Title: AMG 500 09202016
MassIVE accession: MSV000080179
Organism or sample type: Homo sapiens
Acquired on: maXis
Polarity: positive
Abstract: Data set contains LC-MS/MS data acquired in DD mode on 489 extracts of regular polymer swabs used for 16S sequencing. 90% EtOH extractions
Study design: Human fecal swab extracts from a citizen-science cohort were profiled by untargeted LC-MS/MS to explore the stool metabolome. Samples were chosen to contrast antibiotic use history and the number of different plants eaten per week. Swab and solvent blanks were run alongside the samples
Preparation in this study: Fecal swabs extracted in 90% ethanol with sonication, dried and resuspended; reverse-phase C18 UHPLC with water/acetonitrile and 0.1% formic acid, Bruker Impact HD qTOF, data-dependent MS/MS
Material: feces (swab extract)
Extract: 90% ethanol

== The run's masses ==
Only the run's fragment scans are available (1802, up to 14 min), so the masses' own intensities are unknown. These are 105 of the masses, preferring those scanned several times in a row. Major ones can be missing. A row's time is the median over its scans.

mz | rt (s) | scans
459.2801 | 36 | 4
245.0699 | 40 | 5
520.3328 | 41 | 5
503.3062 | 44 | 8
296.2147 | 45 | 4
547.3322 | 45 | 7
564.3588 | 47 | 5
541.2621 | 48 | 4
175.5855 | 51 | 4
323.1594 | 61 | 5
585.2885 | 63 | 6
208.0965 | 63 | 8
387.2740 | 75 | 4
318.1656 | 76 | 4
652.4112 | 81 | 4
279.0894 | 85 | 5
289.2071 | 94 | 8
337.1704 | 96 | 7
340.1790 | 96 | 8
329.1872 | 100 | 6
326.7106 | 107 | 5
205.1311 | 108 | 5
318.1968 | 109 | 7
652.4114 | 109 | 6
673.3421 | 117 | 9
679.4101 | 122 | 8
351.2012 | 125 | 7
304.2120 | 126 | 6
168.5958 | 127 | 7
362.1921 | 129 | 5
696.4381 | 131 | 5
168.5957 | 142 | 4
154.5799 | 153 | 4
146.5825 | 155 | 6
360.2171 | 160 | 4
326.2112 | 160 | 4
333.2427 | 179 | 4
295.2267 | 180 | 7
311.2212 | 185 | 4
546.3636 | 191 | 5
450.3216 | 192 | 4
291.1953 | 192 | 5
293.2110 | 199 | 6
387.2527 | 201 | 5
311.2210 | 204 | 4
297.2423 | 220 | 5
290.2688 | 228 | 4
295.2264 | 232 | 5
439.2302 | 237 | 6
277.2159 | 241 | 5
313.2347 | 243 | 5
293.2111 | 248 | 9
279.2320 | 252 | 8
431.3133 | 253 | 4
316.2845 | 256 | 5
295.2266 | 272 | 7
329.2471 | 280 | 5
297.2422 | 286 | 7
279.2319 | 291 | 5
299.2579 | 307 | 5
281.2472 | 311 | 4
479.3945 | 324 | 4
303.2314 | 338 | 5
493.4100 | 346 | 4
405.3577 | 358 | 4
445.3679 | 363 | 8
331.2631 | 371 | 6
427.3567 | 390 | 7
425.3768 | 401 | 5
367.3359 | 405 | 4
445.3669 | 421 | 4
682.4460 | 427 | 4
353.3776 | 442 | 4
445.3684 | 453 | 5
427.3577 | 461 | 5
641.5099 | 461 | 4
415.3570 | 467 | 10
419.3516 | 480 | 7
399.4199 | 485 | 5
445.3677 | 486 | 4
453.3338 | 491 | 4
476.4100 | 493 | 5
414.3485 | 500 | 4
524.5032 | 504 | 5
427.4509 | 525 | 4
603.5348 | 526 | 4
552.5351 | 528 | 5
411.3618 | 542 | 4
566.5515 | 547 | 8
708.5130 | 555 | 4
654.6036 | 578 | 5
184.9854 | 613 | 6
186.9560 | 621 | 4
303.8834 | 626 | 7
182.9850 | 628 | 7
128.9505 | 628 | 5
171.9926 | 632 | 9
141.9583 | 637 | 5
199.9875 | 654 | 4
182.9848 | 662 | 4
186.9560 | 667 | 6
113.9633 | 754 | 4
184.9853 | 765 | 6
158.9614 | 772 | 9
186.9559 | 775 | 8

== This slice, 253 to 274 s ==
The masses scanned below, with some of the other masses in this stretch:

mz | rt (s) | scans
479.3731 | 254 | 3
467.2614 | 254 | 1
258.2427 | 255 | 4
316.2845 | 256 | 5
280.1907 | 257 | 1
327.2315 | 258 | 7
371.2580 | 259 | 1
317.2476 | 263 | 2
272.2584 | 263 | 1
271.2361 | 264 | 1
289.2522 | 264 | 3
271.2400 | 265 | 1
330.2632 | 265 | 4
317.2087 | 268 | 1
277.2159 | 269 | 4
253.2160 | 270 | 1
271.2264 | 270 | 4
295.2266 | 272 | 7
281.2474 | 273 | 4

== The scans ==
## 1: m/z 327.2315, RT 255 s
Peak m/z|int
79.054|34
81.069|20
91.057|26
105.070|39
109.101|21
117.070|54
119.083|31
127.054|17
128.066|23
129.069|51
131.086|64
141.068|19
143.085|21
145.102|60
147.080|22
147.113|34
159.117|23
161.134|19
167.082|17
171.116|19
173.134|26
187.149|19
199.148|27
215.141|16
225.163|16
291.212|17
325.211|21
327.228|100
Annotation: Fragments with one fitting formula: 171.116 C13H15+, 159.117 C12H15+, 131.086 C10H11+, 129.069 C10H9+, 127.054 C10H7+, 117.070 C9H9+, 109.101 C8H13+, 79.054 C6H7+. No formula scored well. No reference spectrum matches.

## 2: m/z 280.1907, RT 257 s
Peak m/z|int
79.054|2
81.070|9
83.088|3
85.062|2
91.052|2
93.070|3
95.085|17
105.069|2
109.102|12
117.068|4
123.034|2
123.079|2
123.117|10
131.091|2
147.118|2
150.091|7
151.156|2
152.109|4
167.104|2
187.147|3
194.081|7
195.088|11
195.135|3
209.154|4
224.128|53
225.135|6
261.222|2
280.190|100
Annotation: Ion formula C16H26NO3+; adduct and structure open. (p = 0.98).
Peak assignments: 79.054: C6H7+ | 81.070: C6H9+ | 93.070: C7H9+ | 95.085: C7H11+ | 105.069: C8H9+ | 109.102: C8H13+ | 123.117: C9H15+ | 150.091: C9H12NO+ | 187.147: C14H19+ | 194.081: C10H12NO3+ | 195.088: C10H13NO3+• | 209.154: C13H21O2+ | 224.128: C12H18NO3+ | 225.135: C12H19NO3+• | 280.190: C16H26NO3+ (precursor)
Candidates for C16H25NO3 [M+H]+, with the chance of each: Axomadol, COc1cccc(C2(O)CC(O)CCC2CN(C)C)c1: 0.35 | none of these: 0.65

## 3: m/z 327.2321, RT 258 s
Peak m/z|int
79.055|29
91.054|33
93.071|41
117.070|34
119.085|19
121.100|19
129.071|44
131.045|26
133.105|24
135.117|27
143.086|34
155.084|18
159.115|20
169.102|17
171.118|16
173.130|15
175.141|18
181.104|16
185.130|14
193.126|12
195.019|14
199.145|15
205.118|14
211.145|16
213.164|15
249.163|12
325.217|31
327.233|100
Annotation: Fragments with one fitting formula: 135.117 C10H15+, 119.085 C9H11+, 117.070 C9H9+, 91.054 C7H7+. Commonly read as 91.054 (benzyl or tropylium), though other structures fit. No formula scored well. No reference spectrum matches.

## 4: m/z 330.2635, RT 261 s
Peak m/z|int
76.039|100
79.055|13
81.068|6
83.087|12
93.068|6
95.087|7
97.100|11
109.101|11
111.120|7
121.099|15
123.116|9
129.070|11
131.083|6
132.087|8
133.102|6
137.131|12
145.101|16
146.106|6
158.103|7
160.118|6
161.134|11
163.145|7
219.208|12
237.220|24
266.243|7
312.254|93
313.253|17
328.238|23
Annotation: [M+H]+ of C18H35NO4; probably 3-hydroxyhexadecanoyl glycine, CCCCCCCCCCCCCC(O)CC(=O)NCC(=O)O or a near isomer.

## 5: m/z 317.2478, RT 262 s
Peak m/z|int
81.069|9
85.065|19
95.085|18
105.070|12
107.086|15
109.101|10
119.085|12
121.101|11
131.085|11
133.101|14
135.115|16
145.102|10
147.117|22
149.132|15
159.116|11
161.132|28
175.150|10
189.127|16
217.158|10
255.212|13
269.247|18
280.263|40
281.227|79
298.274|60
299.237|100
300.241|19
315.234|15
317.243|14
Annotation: C21H33O2+; most likely C21H32O2 as [M+H]+. No structure assigned. (p = 1.00).
Peak assignments: 81.069: C6H9+ | 85.065: C5H9O+ | 95.085: C7H11+ | 105.070: C8H9+ | 107.086: C8H11+ | 109.101: C8H13+ | 119.085: C9H11+ | 121.101: C9H13+ | 131.085: C10H11+ | 133.101: C10H13+ | 145.102: C11H13+ | 147.117: C11H15+ | 149.132: C11H17+ | 159.116: C12H15+ | 161.132: C12H17+ | 189.127: C13H17O+ | 217.158: C15H21O+ | 299.237: C21H31O+ | 317.243: C21H33O2+ (precursor)
Candidates for C21H32O2 [M+H]+, with the chance of each: pregnenolone, CC(=O)C1CCC2C3CC=C4CC(O)CCC4(C)C3CCC12C: 0.45 | none of these: 0.55

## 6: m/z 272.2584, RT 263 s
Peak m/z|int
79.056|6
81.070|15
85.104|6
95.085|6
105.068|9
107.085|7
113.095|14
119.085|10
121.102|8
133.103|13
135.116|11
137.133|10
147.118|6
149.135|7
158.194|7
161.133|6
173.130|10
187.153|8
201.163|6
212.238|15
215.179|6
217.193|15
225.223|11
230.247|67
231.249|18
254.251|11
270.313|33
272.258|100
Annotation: Ion formula C16H34NO2+; adduct and structure open. (p = 0.96).
Peak assignments: 81.070: C6H9+ | 95.085: C7H11+ | 107.085: C8H11+ | 113.095: C7H13O+ | 119.085: C9H11+ | 135.116: C10H15+ | 137.133: C10H17+ | 212.238: C14H30N+ | 230.247: C14H32NO+ | 272.258: C16H34NO2+ (precursor)

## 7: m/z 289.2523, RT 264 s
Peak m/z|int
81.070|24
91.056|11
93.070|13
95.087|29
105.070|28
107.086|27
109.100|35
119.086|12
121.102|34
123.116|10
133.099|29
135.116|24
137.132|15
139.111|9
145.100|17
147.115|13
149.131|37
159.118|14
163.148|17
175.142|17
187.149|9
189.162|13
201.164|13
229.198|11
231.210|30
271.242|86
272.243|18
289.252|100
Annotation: Ion formula C20H33O+; adduct and structure open. (p = 1.00).
Peak assignments: 81.070: C6H9+ | 93.070: C7H9+ | 105.070: C8H9+ | 107.086: C8H11+ | 109.100: C8H13+ | 123.116: C9H15+ | 135.116: C10H15+ | 137.132: C10H17+ | 139.111: C9H15O+ | 163.148: C12H19+ | 187.149: C14H19+ | 201.164: C15H21+ | 231.210: C17H27+ | 271.242: C20H31+ | 289.252: C20H33O+ (precursor)

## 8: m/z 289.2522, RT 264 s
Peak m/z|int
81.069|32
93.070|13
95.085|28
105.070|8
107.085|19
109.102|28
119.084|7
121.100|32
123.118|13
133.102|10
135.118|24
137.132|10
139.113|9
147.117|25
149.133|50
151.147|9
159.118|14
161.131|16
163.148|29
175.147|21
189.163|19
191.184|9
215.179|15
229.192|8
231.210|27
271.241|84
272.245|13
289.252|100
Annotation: Ion formula C20H33O+; adduct and structure open. (p = 1.00).
Peak assignments: 81.069: C6H9+ | 93.070: C7H9+ | 95.085: C7H11+ | 105.070: C8H9+ | 107.085: C8H11+ | 121.100: C9H13+ | 123.118: C9H15+ | 133.102: C10H13+ | 135.118: C10H15+ | 137.132: C10H17+ | 147.117: C11H15+ | 149.133: C11H17+ | 151.147: C11H19+ | 163.148: C12H19+ | 175.147: C13H19+ | 189.163: C14H21+ | 215.179: C16H23+ | 231.210: C17H27+ | 271.241: C20H31+ | 289.252: C20H33O+ (precursor)

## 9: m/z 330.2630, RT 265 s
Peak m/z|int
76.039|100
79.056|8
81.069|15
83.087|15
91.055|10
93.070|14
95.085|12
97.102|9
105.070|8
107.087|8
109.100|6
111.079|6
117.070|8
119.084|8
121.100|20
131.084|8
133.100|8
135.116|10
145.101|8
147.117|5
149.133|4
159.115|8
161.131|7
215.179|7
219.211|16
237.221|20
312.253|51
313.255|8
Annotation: [M+H]+ of C18H35NO4. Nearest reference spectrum 3-hydroxyhexadecanoyl glycine, CCCCCCCCCCCCCC(O)CC(=O)NCC(=O)O; the fit is partial, so an isomer is as likely. Branching and double-bond position are not determined by this spectrum.
Peak assignments: 76.039: C2H6NO2+ | 81.069: C6H9+ | 93.070: C7H9+ | 95.085: C7H11+ | 97.102: C7H13+ | 109.100: C8H13+ | 135.116: C10H15+ | 149.133: C11H17+ | 219.211: C16H27+ | 237.221: C16H29O+ | 312.253: C18H34NO3+

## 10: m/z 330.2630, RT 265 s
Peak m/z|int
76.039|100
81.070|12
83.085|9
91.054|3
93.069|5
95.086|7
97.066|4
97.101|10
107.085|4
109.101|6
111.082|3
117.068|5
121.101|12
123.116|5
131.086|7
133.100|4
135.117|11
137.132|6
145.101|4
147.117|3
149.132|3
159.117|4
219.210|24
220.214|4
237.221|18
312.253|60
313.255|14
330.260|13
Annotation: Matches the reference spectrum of 3-hydroxyhexadecanoyl glycine. Formula C18H35NO4, ion [M+H]+, structure CCCCCCCCCCCCCC(O)CC(=O)NCC(=O)O. Chain isomers are possible.
Peak assignments: 76.039: C2H6NO2+ | 81.070: C6H9+ | 83.085: C6H11+ | 93.069: C7H9+ | 95.086: C7H11+ | 97.101: C7H13+ | 107.085: C8H11+ | 109.101: C8H13+ | 121.101: C9H13+ | 123.116: C9H15+ | 135.117: C10H15+ | 137.132: C10H17+ | 149.132: C11H17+ | 219.210: C16H27+ | 237.221: C16H29O+ | 312.253: C18H34NO3+ | 330.260: C18H36NO4+ (precursor)

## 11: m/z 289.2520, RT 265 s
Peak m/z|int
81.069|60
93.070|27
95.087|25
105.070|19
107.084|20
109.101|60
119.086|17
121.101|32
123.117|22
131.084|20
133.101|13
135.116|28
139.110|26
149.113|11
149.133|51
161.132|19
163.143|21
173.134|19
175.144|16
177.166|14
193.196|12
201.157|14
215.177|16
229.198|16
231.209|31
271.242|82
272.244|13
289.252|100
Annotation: Ion formula C20H33O+; adduct and structure open. (p = 1.00).
Peak assignments: 81.069: C6H9+ | 93.070: C7H9+ | 105.070: C8H9+ | 107.084: C8H11+ | 109.101: C8H13+ | 119.086: C9H11+ | 121.101: C9H13+ | 123.117: C9H15+ | 131.084: C10H11+ | 133.101: C10H13+ | 135.116: C10H15+ | 161.132: C12H17+ | 193.196: C14H25+ | 271.242: C20H31+ | 289.252: C20H33O+ (precursor)

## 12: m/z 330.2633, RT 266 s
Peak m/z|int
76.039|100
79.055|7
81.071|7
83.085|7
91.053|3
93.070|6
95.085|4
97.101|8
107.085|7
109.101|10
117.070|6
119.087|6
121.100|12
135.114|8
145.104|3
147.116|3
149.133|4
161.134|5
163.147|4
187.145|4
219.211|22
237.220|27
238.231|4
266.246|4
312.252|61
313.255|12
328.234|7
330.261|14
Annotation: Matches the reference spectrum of 3-hydroxyhexadecanoyl glycine. Formula C18H35NO4, ion [M+H]+, structure CCCCCCCCCCCCCC(O)CC(=O)NCC(=O)O. Chain, branch and double-bond positions are not determined.
Peak assignments: 76.039: C2H6NO2+ | 79.055: C6H7+ | 83.085: C6H11+ | 93.070: C7H9+ | 95.085: C7H11+ | 97.101: C7H13+ | 107.085: C8H11+ | 109.101: C8H13+ | 149.133: C11H17+ | 163.147: C12H19+ | 219.211: C16H27+ | 237.220: C16H29O+ | 312.252: C18H34NO3+ | 330.261: C18H36NO4+ (precursor)

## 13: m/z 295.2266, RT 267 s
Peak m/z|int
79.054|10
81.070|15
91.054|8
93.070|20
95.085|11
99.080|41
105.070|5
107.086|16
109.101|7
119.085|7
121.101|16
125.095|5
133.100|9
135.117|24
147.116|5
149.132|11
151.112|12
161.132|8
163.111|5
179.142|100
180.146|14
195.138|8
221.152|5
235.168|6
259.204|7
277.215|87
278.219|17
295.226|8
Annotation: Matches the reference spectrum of FA 18:3;O: C18H30O3, ion [M+H]+.
Peak assignments: 79.054: C6H7+ | 81.070: C6H9+ | 91.054: C7H7+ | 93.070: C7H9+ | 95.085: C7H11+ | 99.080: C6H11O+ | 105.070: C8H9+ | 107.086: C8H11+ | 109.101: C8H13+ | 119.085: C9H11+ | 121.101: C9H13+ | 133.100: C10H13+ | 135.117: C10H15+ | 147.116: C11H15+ | 149.132: C11H17+ | 151.112: C10H15O+ | 161.132: C12H17+ | 163.111: C11H15O+ | 179.142: C12H19O+ | 195.138: C12H19O2+ | 277.215: C18H29O2+ | 295.226: C18H31O3+ (precursor)

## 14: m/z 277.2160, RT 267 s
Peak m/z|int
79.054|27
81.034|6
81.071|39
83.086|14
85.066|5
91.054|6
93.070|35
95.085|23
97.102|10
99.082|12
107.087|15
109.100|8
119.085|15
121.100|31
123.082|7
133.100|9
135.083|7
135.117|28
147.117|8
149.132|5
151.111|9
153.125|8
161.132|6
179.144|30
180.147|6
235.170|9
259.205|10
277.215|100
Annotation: Elutes with scan 13, and together they fit one molecule, C18H30O3, as [M+H]+ there and [M+H-H2O]+ here. The ion is then C18H29O2+.
Peak assignments: 79.054: C6H7+ | 81.034: C5H5O+ | 81.071: C6H9+ | 83.086: C6H11+ | 91.054: C7H7+ | 93.070: C7H9+ | 95.085: C7H11+ | 97.102: C7H13+ | 109.100: C8H13+ | 119.085: C9H11+ | 121.100: C9H13+ | 133.100: C10H13+ | 135.117: C10H15+ | 147.117: C11H15+ | 149.132: C11H17+ | 151.111: C10H15O+ | 161.132: C12H17+ | 259.205: C18H27O+ | 277.215: C18H29O2+ (precursor)

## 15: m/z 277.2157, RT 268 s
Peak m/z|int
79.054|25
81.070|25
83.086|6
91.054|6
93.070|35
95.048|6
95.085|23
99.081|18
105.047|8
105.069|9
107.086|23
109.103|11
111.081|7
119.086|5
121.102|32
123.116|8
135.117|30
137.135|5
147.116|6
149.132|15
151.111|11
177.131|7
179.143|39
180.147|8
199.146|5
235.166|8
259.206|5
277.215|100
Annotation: Elutes with scan 13, and the two masses fit one molecule, C18H30O3, as [M+H]+ there and [M+H-H2O]+ here. The ion is then C18H29O2+.
Peak assignments: 79.054: C6H7+ | 81.070: C6H9+ | 83.086: C6H11+ | 91.054: C7H7+ | 93.070: C7H9+ | 95.048: C6H7O+ | 95.085: C7H11+ | 105.069: C8H9+ | 107.086: C8H11+ | 111.081: C7H11O+ | 121.102: C9H13+ | 123.116: C9H15+ | 135.117: C10H15+ | 147.116: C11H15+ | 149.132: C11H17+ | 151.111: C10H15O+ | 179.143: C12H19O+ | 259.206: C18H27O+ | 277.215: C18H29O2+ (precursor)

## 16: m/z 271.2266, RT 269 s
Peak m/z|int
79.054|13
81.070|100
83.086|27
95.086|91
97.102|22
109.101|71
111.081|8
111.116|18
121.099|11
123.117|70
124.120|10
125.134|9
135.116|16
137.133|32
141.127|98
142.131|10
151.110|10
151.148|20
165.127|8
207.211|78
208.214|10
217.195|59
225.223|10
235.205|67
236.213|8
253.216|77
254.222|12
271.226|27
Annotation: C16H31O3+; most likely C16H30O3 as [M+H]+. No structure assigned. (p = 0.91).
Peak assignments: 79.054: C6H7+ | 81.070: C6H9+ | 83.086: C6H11+ | 95.086: C7H11+ | 109.101: C8H13+ | 111.081: C7H11O+ | 111.116: C8H15+ | 123.117: C9H15+ | 135.116: C10H15+ | 141.127: C9H17O+ | 151.148: C11H19+ | 207.211: C15H27+ | 217.195: C16H25+ | 235.205: C16H27O+ | 253.216: C16H29O2+ | 271.226: C16H31O3+ (precursor)

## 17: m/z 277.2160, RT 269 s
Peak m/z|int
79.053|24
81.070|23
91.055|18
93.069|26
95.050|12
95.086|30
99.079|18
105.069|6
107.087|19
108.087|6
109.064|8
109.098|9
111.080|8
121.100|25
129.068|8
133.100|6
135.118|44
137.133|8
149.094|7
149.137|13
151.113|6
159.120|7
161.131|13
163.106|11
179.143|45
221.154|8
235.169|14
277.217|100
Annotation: Comes out with scan 13, and the two masses fit one molecule, C18H30O3, as [M+H]+ there and [M+H-H2O]+ here. So this ion is probably C18H29O2+.
Peak assignments: 79.053: C6H7+ | 81.070: C6H9+ | 91.055: C7H7+ | 93.069: C7H9+ | 95.050: C6H7O+ | 95.086: C7H11+ | 105.069: C8H9+ | 109.064: C7H9O+ | 111.080: C7H11O+ | 137.133: C10H17+ | 161.131: C12H17+ | 179.143: C12H19O+ | 221.154: C14H21O2+ | 235.169: C15H23O2+ | 277.217: C18H29O2+ (precursor)

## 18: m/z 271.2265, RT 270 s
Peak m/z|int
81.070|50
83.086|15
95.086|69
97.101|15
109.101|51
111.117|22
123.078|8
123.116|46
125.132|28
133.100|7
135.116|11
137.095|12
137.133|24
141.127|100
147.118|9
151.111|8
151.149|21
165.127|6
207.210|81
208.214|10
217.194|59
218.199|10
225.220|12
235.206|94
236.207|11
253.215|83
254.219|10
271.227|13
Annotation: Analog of FA 18:2;O; mass difference -26.0157, -C2H2. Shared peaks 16, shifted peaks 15. That gives C16H30O3 ([M+H]+). The formula is firmer than the structure.
Peak assignments: 81.070: C6H9+ | 83.086: C6H11+ | 95.086: C7H11+ | 97.101: C7H13+ | 109.101: C8H13+ | 111.117: C8H15+ | 123.116: C9H15+ | 125.132: C9H17+ | 133.100: C10H13+ | 135.116: C10H15+ | 137.095: C9H13O+ | 137.133: C10H17+ | 141.127: C9H17O+ | 151.149: C11H19+ | 207.210: C15H27+ | 217.194: C16H25+ | 225.220: C15H29O+ | 235.206: C16H27O+ | 253.215: C16H29O2+ | 271.227: C16H31O3+ (precursor)

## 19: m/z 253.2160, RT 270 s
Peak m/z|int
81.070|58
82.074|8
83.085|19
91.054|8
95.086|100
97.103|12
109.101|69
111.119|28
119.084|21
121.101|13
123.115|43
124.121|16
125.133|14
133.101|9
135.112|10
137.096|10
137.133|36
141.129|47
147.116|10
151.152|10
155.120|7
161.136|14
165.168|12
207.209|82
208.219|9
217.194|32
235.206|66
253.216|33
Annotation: Elutes with scan 16, and together they fit one molecule, C16H30O3, as [M+H]+ there and [M+H-H2O]+ here. That would make the ion C16H29O2+.

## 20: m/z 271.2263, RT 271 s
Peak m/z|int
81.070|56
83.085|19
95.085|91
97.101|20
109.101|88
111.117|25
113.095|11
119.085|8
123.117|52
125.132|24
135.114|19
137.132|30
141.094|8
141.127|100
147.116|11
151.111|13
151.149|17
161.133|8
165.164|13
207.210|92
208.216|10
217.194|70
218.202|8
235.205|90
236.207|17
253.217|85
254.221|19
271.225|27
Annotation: Ion formula C16H31O3+; adduct and structure open. (p = 0.99).
Peak assignments: 81.070: C6H9+ | 83.085: C6H11+ | 95.085: C7H11+ | 97.101: C7H13+ | 109.101: C8H13+ | 111.117: C8H15+ | 113.095: C7H13O+ | 119.085: C9H11+ | 123.117: C9H15+ | 125.132: C9H17+ | 137.132: C10H17+ | 141.127: C9H17O+ | 147.116: C11H15+ | 165.164: C12H21+ | 207.210: C15H27+ | 217.194: C16H25+ | 235.205: C16H27O+ | 271.225: C16H31O3+ (precursor)

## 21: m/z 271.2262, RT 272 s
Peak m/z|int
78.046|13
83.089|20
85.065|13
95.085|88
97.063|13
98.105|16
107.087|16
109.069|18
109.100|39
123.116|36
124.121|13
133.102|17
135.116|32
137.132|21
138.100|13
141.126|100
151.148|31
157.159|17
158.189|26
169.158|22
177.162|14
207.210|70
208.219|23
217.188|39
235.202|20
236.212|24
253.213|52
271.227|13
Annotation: Ion formula C16H31O3+; adduct and structure open. (p = 0.94).
Peak assignments: 78.046: C6H6+• | 85.065: C5H9O+ | 95.085: C7H11+ | 109.100: C8H13+ | 123.116: C9H15+ | 135.116: C10H15+ | 137.132: C10H17+ | 141.126: C9H17O+ | 151.148: C11H19+ | 157.159: C10H21O+ | 169.158: C11H21O+ | 207.210: C15H27+ | 271.227: C16H31O3+ (precursor)

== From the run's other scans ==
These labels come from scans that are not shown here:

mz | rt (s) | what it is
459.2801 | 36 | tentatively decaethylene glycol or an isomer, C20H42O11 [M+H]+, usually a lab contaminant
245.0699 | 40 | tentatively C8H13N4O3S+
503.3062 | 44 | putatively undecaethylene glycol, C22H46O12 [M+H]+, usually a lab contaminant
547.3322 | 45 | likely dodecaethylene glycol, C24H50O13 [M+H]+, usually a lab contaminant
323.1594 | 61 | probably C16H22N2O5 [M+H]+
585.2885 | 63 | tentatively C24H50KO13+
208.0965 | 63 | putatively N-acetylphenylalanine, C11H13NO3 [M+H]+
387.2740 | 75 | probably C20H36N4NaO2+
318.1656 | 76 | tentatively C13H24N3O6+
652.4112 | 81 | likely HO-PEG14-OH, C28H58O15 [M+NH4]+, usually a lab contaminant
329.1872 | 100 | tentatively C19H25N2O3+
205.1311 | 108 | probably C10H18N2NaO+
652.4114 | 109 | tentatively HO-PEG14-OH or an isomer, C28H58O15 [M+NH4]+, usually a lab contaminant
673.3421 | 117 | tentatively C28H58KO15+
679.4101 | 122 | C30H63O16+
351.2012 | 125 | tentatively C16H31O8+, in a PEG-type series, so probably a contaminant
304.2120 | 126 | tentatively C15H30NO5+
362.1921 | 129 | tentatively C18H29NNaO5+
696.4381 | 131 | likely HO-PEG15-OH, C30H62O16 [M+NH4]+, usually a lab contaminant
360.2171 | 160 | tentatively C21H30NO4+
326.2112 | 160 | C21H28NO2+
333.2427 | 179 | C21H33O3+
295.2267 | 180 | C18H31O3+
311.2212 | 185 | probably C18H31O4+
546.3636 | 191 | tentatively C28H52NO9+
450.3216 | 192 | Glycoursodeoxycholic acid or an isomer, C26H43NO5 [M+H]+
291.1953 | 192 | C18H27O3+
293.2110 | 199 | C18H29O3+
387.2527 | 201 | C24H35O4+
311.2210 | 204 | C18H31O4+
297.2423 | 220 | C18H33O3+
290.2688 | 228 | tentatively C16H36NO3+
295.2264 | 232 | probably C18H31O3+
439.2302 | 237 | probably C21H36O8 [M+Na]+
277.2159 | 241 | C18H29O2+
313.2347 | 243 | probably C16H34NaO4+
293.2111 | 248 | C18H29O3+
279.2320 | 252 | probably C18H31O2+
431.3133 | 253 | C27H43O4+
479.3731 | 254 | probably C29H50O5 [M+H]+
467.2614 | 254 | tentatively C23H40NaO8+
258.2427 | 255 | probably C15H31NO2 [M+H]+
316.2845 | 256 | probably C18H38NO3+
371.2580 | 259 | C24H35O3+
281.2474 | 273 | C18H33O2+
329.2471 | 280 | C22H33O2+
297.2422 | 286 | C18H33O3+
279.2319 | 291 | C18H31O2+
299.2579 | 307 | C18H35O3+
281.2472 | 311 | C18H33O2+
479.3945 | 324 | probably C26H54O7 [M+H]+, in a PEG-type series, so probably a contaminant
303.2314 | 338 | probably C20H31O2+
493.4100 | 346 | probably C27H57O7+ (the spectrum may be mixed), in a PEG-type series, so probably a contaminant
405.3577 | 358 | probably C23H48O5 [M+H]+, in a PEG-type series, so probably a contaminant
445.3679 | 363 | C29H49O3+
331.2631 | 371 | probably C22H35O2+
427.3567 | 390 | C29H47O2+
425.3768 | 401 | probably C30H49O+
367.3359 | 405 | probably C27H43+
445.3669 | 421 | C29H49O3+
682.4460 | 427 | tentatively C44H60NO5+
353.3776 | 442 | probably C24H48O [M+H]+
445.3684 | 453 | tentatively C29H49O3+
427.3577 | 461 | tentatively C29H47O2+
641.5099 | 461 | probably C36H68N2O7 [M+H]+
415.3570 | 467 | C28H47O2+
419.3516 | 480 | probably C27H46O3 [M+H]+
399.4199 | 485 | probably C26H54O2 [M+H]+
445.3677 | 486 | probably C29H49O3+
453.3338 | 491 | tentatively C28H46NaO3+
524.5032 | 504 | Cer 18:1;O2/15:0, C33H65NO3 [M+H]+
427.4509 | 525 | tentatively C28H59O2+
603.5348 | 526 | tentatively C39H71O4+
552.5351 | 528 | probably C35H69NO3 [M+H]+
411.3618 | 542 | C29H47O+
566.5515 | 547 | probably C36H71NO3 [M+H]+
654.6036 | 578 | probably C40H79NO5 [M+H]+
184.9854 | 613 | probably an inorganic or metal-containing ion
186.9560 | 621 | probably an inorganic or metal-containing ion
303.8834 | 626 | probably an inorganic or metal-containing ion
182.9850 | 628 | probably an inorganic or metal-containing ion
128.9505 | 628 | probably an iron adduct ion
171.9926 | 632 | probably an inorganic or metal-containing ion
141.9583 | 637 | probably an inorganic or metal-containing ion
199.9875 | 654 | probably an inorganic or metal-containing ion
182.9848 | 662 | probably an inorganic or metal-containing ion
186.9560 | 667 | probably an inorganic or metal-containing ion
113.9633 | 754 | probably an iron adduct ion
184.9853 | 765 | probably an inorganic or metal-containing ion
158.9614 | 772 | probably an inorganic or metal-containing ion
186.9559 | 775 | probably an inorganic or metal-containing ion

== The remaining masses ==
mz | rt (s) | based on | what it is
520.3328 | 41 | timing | probably [M+NH4]+ of the molecule that gives 503.3062 (putatively undecaethylene glycol), usually a lab contaminant
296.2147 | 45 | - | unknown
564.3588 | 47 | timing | probably [M+NH4]+ of the molecule that gives 547.3322 (likely dodecaethylene glycol), usually a lab contaminant
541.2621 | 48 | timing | probably [M+K]+ of the molecule that gives 503.3062 (putatively undecaethylene glycol), usually a lab contaminant
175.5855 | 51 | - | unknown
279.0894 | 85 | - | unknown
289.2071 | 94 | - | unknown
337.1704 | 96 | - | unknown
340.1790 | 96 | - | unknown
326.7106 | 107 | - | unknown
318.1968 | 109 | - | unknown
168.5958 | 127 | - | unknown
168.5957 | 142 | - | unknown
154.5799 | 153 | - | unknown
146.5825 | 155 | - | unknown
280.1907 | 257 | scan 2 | C16H26NO3+
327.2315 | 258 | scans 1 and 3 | unknown
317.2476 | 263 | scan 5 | probably C21H32O2 [M+H]+
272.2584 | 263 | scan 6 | C16H34NO2+
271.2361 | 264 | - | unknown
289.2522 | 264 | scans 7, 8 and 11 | C20H33O+
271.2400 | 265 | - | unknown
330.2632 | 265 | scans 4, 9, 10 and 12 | likely 3-hydroxyhexadecanoyl glycine or an isomer, C18H35NO4 [M+H]+
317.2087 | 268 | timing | probably [M+Na]+ of the molecule that gives 295.2266 (putatively FA 18:3;O)
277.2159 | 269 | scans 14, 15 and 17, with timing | probably [M+H-H2O]+ of the molecule that gives 295.2266 (putatively FA 18:3;O)
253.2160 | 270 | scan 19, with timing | probably [M+H-H2O]+ of the molecule that gives 271.2264 (C16H30O3)
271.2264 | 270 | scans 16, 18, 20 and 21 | probably C16H30O3 [M+H]+
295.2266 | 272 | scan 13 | putatively FA 18:3;O, C18H30O3 [M+H]+
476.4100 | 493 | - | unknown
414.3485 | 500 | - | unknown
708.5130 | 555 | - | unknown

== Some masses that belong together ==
- At 44 s, 3 masses probably come from one molecule, putatively undecaethylene glycol (C22H46O12), usually a lab contaminant: 503.3062 [M+H]+, 520.3328 [M+NH4]+ and 541.2621 [M+K]+.
- At 45 s, 2 masses probably come from one molecule, likely dodecaethylene glycol (C24H50O13), usually a lab contaminant: 547.3322 [M+H]+ and 564.3588 [M+NH4]+.
- At 270 s, 2 masses probably come from one molecule, C16H30O3: 271.2264 [M+H]+ and 253.2160 [M+H-H2O]+.
- At 272 s, 3 masses probably come from one molecule, putatively FA 18:3;O (C18H30O3): 295.2266 [M+H]+, 317.2087 [M+Na]+ and 277.2159 [M+H-H2O]+.